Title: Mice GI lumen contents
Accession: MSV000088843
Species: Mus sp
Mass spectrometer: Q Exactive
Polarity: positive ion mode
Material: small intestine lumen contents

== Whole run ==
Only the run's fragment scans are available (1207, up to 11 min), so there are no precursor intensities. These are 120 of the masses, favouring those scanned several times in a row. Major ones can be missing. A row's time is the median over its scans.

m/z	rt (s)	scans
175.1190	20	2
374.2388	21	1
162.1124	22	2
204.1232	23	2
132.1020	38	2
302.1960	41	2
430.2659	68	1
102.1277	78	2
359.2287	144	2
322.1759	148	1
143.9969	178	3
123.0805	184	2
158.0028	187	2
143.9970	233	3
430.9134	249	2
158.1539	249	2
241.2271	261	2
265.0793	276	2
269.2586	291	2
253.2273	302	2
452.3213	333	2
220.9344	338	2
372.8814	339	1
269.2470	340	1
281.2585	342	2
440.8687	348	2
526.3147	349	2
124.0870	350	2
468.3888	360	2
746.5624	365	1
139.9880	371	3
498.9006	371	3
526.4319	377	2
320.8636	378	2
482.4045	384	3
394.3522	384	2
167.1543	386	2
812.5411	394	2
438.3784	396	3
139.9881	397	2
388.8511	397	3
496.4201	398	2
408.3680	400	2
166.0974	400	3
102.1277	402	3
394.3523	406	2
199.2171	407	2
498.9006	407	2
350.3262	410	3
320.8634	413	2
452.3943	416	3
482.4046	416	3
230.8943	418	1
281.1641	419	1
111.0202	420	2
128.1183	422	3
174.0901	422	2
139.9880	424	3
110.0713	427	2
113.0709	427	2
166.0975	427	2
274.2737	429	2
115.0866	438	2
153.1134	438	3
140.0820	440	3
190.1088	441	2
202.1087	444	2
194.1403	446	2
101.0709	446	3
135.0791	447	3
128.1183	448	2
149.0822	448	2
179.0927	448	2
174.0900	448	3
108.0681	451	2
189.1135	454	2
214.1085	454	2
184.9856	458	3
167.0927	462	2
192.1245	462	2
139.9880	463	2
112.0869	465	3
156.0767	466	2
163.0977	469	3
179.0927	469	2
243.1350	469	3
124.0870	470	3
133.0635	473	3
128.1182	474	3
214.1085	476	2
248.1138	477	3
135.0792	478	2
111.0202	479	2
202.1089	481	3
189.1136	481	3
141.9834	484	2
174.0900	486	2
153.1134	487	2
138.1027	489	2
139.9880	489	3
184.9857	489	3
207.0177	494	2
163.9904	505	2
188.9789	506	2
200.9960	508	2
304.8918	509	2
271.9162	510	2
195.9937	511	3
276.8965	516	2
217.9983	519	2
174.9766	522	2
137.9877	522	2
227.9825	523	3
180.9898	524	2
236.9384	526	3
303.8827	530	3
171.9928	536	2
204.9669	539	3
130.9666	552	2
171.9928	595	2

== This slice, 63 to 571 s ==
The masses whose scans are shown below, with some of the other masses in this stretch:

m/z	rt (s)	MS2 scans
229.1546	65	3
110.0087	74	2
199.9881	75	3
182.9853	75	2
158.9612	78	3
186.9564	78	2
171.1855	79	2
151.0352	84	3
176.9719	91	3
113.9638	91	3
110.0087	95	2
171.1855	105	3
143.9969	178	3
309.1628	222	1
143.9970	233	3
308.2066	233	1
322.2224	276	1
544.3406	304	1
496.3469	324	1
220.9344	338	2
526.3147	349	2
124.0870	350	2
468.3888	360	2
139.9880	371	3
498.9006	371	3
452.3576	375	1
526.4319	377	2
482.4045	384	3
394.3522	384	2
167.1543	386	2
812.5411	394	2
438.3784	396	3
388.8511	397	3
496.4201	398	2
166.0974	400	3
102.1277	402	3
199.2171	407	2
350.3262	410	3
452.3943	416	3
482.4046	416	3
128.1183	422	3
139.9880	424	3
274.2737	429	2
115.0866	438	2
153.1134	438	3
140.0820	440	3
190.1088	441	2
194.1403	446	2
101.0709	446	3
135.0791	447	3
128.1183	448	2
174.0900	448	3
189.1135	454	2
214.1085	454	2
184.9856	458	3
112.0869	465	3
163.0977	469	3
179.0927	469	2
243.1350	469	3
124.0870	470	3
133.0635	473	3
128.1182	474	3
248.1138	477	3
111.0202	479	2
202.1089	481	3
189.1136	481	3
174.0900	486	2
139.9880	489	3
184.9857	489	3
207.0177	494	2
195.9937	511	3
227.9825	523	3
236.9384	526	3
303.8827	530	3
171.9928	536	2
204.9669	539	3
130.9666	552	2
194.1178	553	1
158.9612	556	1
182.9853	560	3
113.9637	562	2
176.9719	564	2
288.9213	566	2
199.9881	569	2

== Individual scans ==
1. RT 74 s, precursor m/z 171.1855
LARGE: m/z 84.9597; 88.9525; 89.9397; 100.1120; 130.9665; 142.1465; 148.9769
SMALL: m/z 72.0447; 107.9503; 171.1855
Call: C10H23N2+; most likely C10H22N2 as [M+H]+. No structure assigned. Some main peaks are unassigned, so the spectrum may be mixed.

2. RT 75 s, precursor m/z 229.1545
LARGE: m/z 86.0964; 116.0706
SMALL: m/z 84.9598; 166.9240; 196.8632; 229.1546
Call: Tentatively H-Ile-Pro-OH, CCC(C)C(N)C(=O)N1CCCC1C(=O)O or a related isomer (C11H20N2O3, [M+H]+). (p = 0.53). Likely class: Carboxylic acids and derivatives.
Possible structures for C11H20N2O3 [M+H]+ (probability): H-Ile-Pro-OH, CCC(C)C(N)C(=O)N1CCCC1C(=O)O 37%; Leucylproline, CC(C)CC(N)C(=O)N1CCCC1C(=O)O 15%; not listed 48%
Fragment ions: m/z 86.0964 C5H12N+ loss of C6H9NO3; m/z 116.0706 C5H10NO2+ loss of C6H11NO; m/z 229.1546 precursor

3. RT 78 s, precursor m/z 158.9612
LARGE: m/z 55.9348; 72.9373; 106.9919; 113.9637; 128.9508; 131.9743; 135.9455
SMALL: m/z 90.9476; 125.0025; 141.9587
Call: Likely inorganic or metal-containing ion. (p = 0.80)

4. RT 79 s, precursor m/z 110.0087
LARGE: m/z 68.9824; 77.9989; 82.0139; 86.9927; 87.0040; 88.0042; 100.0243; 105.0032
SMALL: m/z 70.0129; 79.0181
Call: Probably not a sample metabolite as such: magnesium adduct ion, MgC3H4NO2+. (p = 0.96)

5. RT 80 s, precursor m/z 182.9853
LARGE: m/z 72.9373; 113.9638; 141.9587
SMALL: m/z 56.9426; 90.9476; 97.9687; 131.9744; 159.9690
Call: Likely inorganic or metal-containing ion. (p = 0.80)

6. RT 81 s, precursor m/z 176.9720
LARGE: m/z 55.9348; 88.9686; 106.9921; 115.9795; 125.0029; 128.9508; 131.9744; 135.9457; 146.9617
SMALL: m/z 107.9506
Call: Likely inorganic or metal-containing ion. (p = 0.80)

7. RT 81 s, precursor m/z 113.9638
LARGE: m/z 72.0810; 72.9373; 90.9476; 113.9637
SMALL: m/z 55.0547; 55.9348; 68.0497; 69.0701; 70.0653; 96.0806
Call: Probably not a sample metabolite as such: iron adduct ion, FeC2H4NO+. (p = 0.97)

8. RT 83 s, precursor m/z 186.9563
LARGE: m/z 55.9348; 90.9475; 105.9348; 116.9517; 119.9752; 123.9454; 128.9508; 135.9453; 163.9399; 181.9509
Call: Likely inorganic or metal-containing ion. (p = 0.80)

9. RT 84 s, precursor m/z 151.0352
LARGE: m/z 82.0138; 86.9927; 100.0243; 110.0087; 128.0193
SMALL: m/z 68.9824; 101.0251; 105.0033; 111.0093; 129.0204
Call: Probably not a sample metabolite as such: magnesium adduct ion, MgC5H7N2O2+. (p = 0.79)

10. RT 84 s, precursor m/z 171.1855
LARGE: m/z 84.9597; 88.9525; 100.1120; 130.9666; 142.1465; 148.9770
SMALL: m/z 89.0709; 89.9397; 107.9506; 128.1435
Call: C10H23N2+; most likely C10H22N2 as [M+H]+. No structure assigned. Some main peaks are unassigned, so the spectrum may be mixed.

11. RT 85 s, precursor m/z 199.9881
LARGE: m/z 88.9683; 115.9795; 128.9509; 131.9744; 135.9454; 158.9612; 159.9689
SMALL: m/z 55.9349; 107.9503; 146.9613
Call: Likely inorganic or metal-containing ion. (p = 0.80)

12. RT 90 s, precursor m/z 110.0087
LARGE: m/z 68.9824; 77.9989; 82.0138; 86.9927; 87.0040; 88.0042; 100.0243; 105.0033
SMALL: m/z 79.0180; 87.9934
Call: Probably not a sample metabolite as such: magnesium adduct ion, MgC3H4NO2+. (p = 0.96)

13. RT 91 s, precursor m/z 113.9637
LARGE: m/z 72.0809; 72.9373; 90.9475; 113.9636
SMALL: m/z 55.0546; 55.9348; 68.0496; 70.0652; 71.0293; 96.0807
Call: Probably not a sample metabolite as such: iron adduct ion, FeC2H4NO+. (p = 0.97)

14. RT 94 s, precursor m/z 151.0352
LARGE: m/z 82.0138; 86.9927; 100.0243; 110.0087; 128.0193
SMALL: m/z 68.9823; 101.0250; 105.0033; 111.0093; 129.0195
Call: Probably not a sample metabolite as such: magnesium adduct ion, MgC5H7N2O2+. (p = 0.79)

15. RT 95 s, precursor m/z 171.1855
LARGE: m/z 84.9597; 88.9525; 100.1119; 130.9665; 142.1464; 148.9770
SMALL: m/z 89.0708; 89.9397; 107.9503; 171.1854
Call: C10H23N2+; most likely C10H22N2 as [M+H]+. No structure assigned. Some main peaks are unassigned, so the spectrum may be mixed.

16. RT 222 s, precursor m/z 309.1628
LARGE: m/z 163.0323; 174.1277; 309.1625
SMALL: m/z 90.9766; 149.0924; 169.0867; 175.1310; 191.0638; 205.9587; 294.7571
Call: Small ions: 174.1277 C12H16N+. Formula candidates: C16H25N2O2S+, score 0.08.

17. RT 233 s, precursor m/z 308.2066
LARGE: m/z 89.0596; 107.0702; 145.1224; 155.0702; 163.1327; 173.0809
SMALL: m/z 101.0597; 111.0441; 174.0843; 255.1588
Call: Ion formula C14H30NO6+; adduct and structure open. (p = 1.00).
Fragment ions: m/z 89.0596 C4H9O2+; m/z 101.0597 C5H9O2+; m/z 107.0702 C4H11O3+; m/z 111.0441 C6H7O2+; m/z 145.1224 C8H17O2+ loss of C6H13NO4; m/z 155.0702 C8H11O3+; m/z 163.1327 C8H19O3+ loss of C6H11NO3; m/z 255.1588 C14H23O4+ loss of 2 H2O + NH3

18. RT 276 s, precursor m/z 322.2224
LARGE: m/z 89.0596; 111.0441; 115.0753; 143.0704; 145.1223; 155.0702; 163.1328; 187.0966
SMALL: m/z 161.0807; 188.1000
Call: Ion formula C15H32NO6+; adduct and structure open. (p = 1.00).
Fragment ions: m/z 89.0596 C4H9O2+; m/z 111.0441 C6H7O2+; m/z 115.0753 C6H11O2+; m/z 143.0704 C7H11O3+; m/z 145.1223 C8H17O2+ loss of C7H15NO4; m/z 155.0702 C8H11O3+; m/z 161.0807 C7H13O4+ loss of C8H19NO2; m/z 163.1328 C8H19O3+ loss of C7H13NO3

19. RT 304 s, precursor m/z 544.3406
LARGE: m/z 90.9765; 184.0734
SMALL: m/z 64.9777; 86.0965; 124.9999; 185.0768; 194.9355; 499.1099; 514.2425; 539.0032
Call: A weak lead: LPC 20:4, C28H50NO7P, [M+H]+. A better scan would help confirm this. (p = 0.68).
Fragment ions: m/z 86.0965 C5H12N+; m/z 124.9999 C2H6O4P+; m/z 184.0734 C5H15NO4P+

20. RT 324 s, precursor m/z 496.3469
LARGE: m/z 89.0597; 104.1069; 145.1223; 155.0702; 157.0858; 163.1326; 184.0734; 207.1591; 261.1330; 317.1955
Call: Small ions: 163.1326 C8H19O3+, 157.0858 C8H13O3+, 155.0702 C8H11O3+, 145.1223 C8H17O2+, 104.1069 C5H14NO+, 89.0597 C4H9O2+. Often a marker: 104.1069 (choline), 89.0597 (polyethylene glycol unit); isomers are possible.

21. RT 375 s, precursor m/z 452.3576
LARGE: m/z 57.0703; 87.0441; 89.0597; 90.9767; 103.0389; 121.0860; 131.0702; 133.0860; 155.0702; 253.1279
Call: C23H50NO7+; most likely C23H46O7 as [M+NH4]+. No structure assigned. A better scan would help confirm this. (p = 0.89).
Possible structures for C23H46O7 [M+NH4]+ (probability): CCCCCCCCCCCCCOCCOCCOCCOCCOCC(=O)O 25%; CCCCCCCCCCCCCOC(=O)COCCOCCOCCOCCO 14%; not listed 61%
Fragment ions: m/z 57.0703 C4H9+; m/z 87.0441 C4H7O2+; m/z 89.0597 C4H9O2+; m/z 103.0389 C4H7O3+; m/z 121.0860 C5H13O3+; m/z 131.0702 C6H11O3+; m/z 133.0860 C6H13O3+; m/z 155.0702 C8H11O3+; m/z 253.1279 C10H21O7+ loss of C13H29N

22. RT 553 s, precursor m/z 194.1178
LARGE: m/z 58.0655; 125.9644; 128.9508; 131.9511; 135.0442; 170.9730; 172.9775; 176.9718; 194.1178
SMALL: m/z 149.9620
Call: Ion formula probably C11H16NO2+. A better scan would help confirm this. Some main peaks are unassigned, so the spectrum may be mixed.

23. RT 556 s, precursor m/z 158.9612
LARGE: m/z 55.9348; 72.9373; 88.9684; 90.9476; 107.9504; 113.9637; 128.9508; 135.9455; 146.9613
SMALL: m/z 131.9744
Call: Likely inorganic or metal-containing ion. (p = 0.80)

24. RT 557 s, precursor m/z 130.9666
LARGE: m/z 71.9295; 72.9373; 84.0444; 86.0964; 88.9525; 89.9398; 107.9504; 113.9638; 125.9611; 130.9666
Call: Probably not a sample metabolite as such: iron adduct ion, FeC2H5NO2+. (p = 0.97)

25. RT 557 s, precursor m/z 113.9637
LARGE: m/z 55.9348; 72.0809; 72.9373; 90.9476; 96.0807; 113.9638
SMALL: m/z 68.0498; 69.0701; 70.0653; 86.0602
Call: Probably not a sample metabolite as such: iron adduct ion, FeC2H4NO+. A better scan would help confirm this. (p = 0.95)

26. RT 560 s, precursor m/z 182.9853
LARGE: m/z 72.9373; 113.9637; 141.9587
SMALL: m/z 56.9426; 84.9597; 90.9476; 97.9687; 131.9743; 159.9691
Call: Likely inorganic or metal-containing ion. (p = 0.80)

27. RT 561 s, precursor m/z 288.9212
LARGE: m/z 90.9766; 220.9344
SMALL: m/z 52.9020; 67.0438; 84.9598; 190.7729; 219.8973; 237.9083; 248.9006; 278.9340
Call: Likely inorganic or metal-containing ion. (p = 0.80)

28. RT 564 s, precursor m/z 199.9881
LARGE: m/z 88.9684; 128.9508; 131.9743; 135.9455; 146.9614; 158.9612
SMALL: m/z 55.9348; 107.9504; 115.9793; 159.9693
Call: Likely inorganic or metal-containing ion. (p = 0.80)

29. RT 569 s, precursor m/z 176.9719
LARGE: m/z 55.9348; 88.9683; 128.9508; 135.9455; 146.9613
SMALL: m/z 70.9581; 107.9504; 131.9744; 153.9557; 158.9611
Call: Likely inorganic or metal-containing ion. (p = 0.80)

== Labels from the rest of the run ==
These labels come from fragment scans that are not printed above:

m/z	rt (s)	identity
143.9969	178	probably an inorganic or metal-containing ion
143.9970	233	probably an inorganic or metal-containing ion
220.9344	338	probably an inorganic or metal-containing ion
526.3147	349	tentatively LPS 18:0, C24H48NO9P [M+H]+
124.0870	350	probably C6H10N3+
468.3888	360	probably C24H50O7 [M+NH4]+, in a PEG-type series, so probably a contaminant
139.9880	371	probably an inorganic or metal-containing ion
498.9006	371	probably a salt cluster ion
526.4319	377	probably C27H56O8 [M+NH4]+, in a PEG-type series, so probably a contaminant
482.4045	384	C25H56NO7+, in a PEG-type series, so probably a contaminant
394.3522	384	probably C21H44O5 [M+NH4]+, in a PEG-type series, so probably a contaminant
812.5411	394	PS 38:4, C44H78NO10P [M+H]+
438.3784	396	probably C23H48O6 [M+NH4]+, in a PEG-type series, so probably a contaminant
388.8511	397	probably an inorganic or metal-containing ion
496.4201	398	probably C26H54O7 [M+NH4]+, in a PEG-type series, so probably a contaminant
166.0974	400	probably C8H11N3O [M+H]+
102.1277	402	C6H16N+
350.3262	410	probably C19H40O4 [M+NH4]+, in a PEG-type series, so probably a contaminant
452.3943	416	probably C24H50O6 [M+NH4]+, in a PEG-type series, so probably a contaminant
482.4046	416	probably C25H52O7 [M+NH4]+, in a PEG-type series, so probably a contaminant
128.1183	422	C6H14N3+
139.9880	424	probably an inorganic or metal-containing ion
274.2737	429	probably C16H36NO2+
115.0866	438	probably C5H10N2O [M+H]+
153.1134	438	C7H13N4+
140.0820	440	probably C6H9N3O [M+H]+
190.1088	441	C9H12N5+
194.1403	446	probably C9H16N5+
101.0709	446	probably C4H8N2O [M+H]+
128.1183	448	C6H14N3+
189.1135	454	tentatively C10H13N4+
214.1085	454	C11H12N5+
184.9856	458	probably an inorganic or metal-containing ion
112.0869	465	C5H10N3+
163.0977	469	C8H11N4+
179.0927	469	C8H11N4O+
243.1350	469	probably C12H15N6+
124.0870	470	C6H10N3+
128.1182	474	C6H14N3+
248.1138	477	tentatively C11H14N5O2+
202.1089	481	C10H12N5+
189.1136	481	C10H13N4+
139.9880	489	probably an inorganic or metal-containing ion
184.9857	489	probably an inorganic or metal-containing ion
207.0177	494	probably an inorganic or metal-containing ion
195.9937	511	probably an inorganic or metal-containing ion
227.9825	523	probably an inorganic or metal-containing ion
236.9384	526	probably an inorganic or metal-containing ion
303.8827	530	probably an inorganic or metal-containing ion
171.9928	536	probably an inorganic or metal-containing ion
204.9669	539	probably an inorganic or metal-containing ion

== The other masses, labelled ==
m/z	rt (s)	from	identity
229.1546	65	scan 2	tentatively H-Ile-Pro-OH or an isomer, C11H20N2O3 [M+H]+
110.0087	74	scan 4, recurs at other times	probably a magnesium adduct ion (perhaps background, or a peak's tail)
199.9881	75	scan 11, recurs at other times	probably an inorganic or metal-containing ion (perhaps background, or a peak's tail)
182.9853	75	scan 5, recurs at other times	probably an inorganic or metal-containing ion (perhaps background, or a peak's tail)
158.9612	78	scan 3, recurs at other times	probably an inorganic or metal-containing ion (perhaps background, or a peak's tail)
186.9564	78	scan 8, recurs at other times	probably an inorganic or metal-containing ion (perhaps background, or a peak's tail)
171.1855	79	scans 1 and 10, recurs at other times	probably C10H22N2 [M+H]+ (the spectrum may be mixed) (perhaps background, or a peak's tail)
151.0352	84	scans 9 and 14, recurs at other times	probably a magnesium adduct ion (perhaps background, or a peak's tail)
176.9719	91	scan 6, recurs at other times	probably an inorganic or metal-containing ion (perhaps background, or a peak's tail)
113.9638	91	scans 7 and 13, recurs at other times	probably an iron adduct ion (perhaps background, or a peak's tail)
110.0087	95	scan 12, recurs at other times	probably a magnesium adduct ion (perhaps background, or a peak's tail)
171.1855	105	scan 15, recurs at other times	probably C10H22N2 [M+H]+ (the spectrum may be mixed) (perhaps background, or a peak's tail)
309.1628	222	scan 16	unlabelled
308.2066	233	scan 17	C14H30NO6+
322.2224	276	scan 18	C15H32NO6+
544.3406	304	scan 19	tentatively LPC 20:4, C28H50NO7P [M+H]+
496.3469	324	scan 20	unlabelled
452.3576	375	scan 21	probably C23H46O7 [M+NH4]+
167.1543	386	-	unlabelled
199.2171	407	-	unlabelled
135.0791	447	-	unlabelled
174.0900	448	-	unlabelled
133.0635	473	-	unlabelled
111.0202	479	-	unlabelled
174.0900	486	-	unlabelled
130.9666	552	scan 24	probably an iron adduct ion
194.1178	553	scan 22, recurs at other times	tentatively C11H16NO2+ (the spectrum may be mixed) (perhaps background, or a peak's tail)
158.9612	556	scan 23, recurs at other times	probably an inorganic or metal-containing ion (perhaps background, or a peak's tail)
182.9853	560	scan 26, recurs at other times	probably an inorganic or metal-containing ion (perhaps background, or a peak's tail)
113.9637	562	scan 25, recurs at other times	probably an iron adduct ion (perhaps background, or a peak's tail)
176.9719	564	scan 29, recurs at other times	probably an inorganic or metal-containing ion (perhaps background, or a peak's tail)
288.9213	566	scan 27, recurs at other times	probably an inorganic or metal-containing ion (perhaps background, or a peak's tail)
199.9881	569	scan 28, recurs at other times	probably an inorganic or metal-containing ion (perhaps background, or a peak's tail)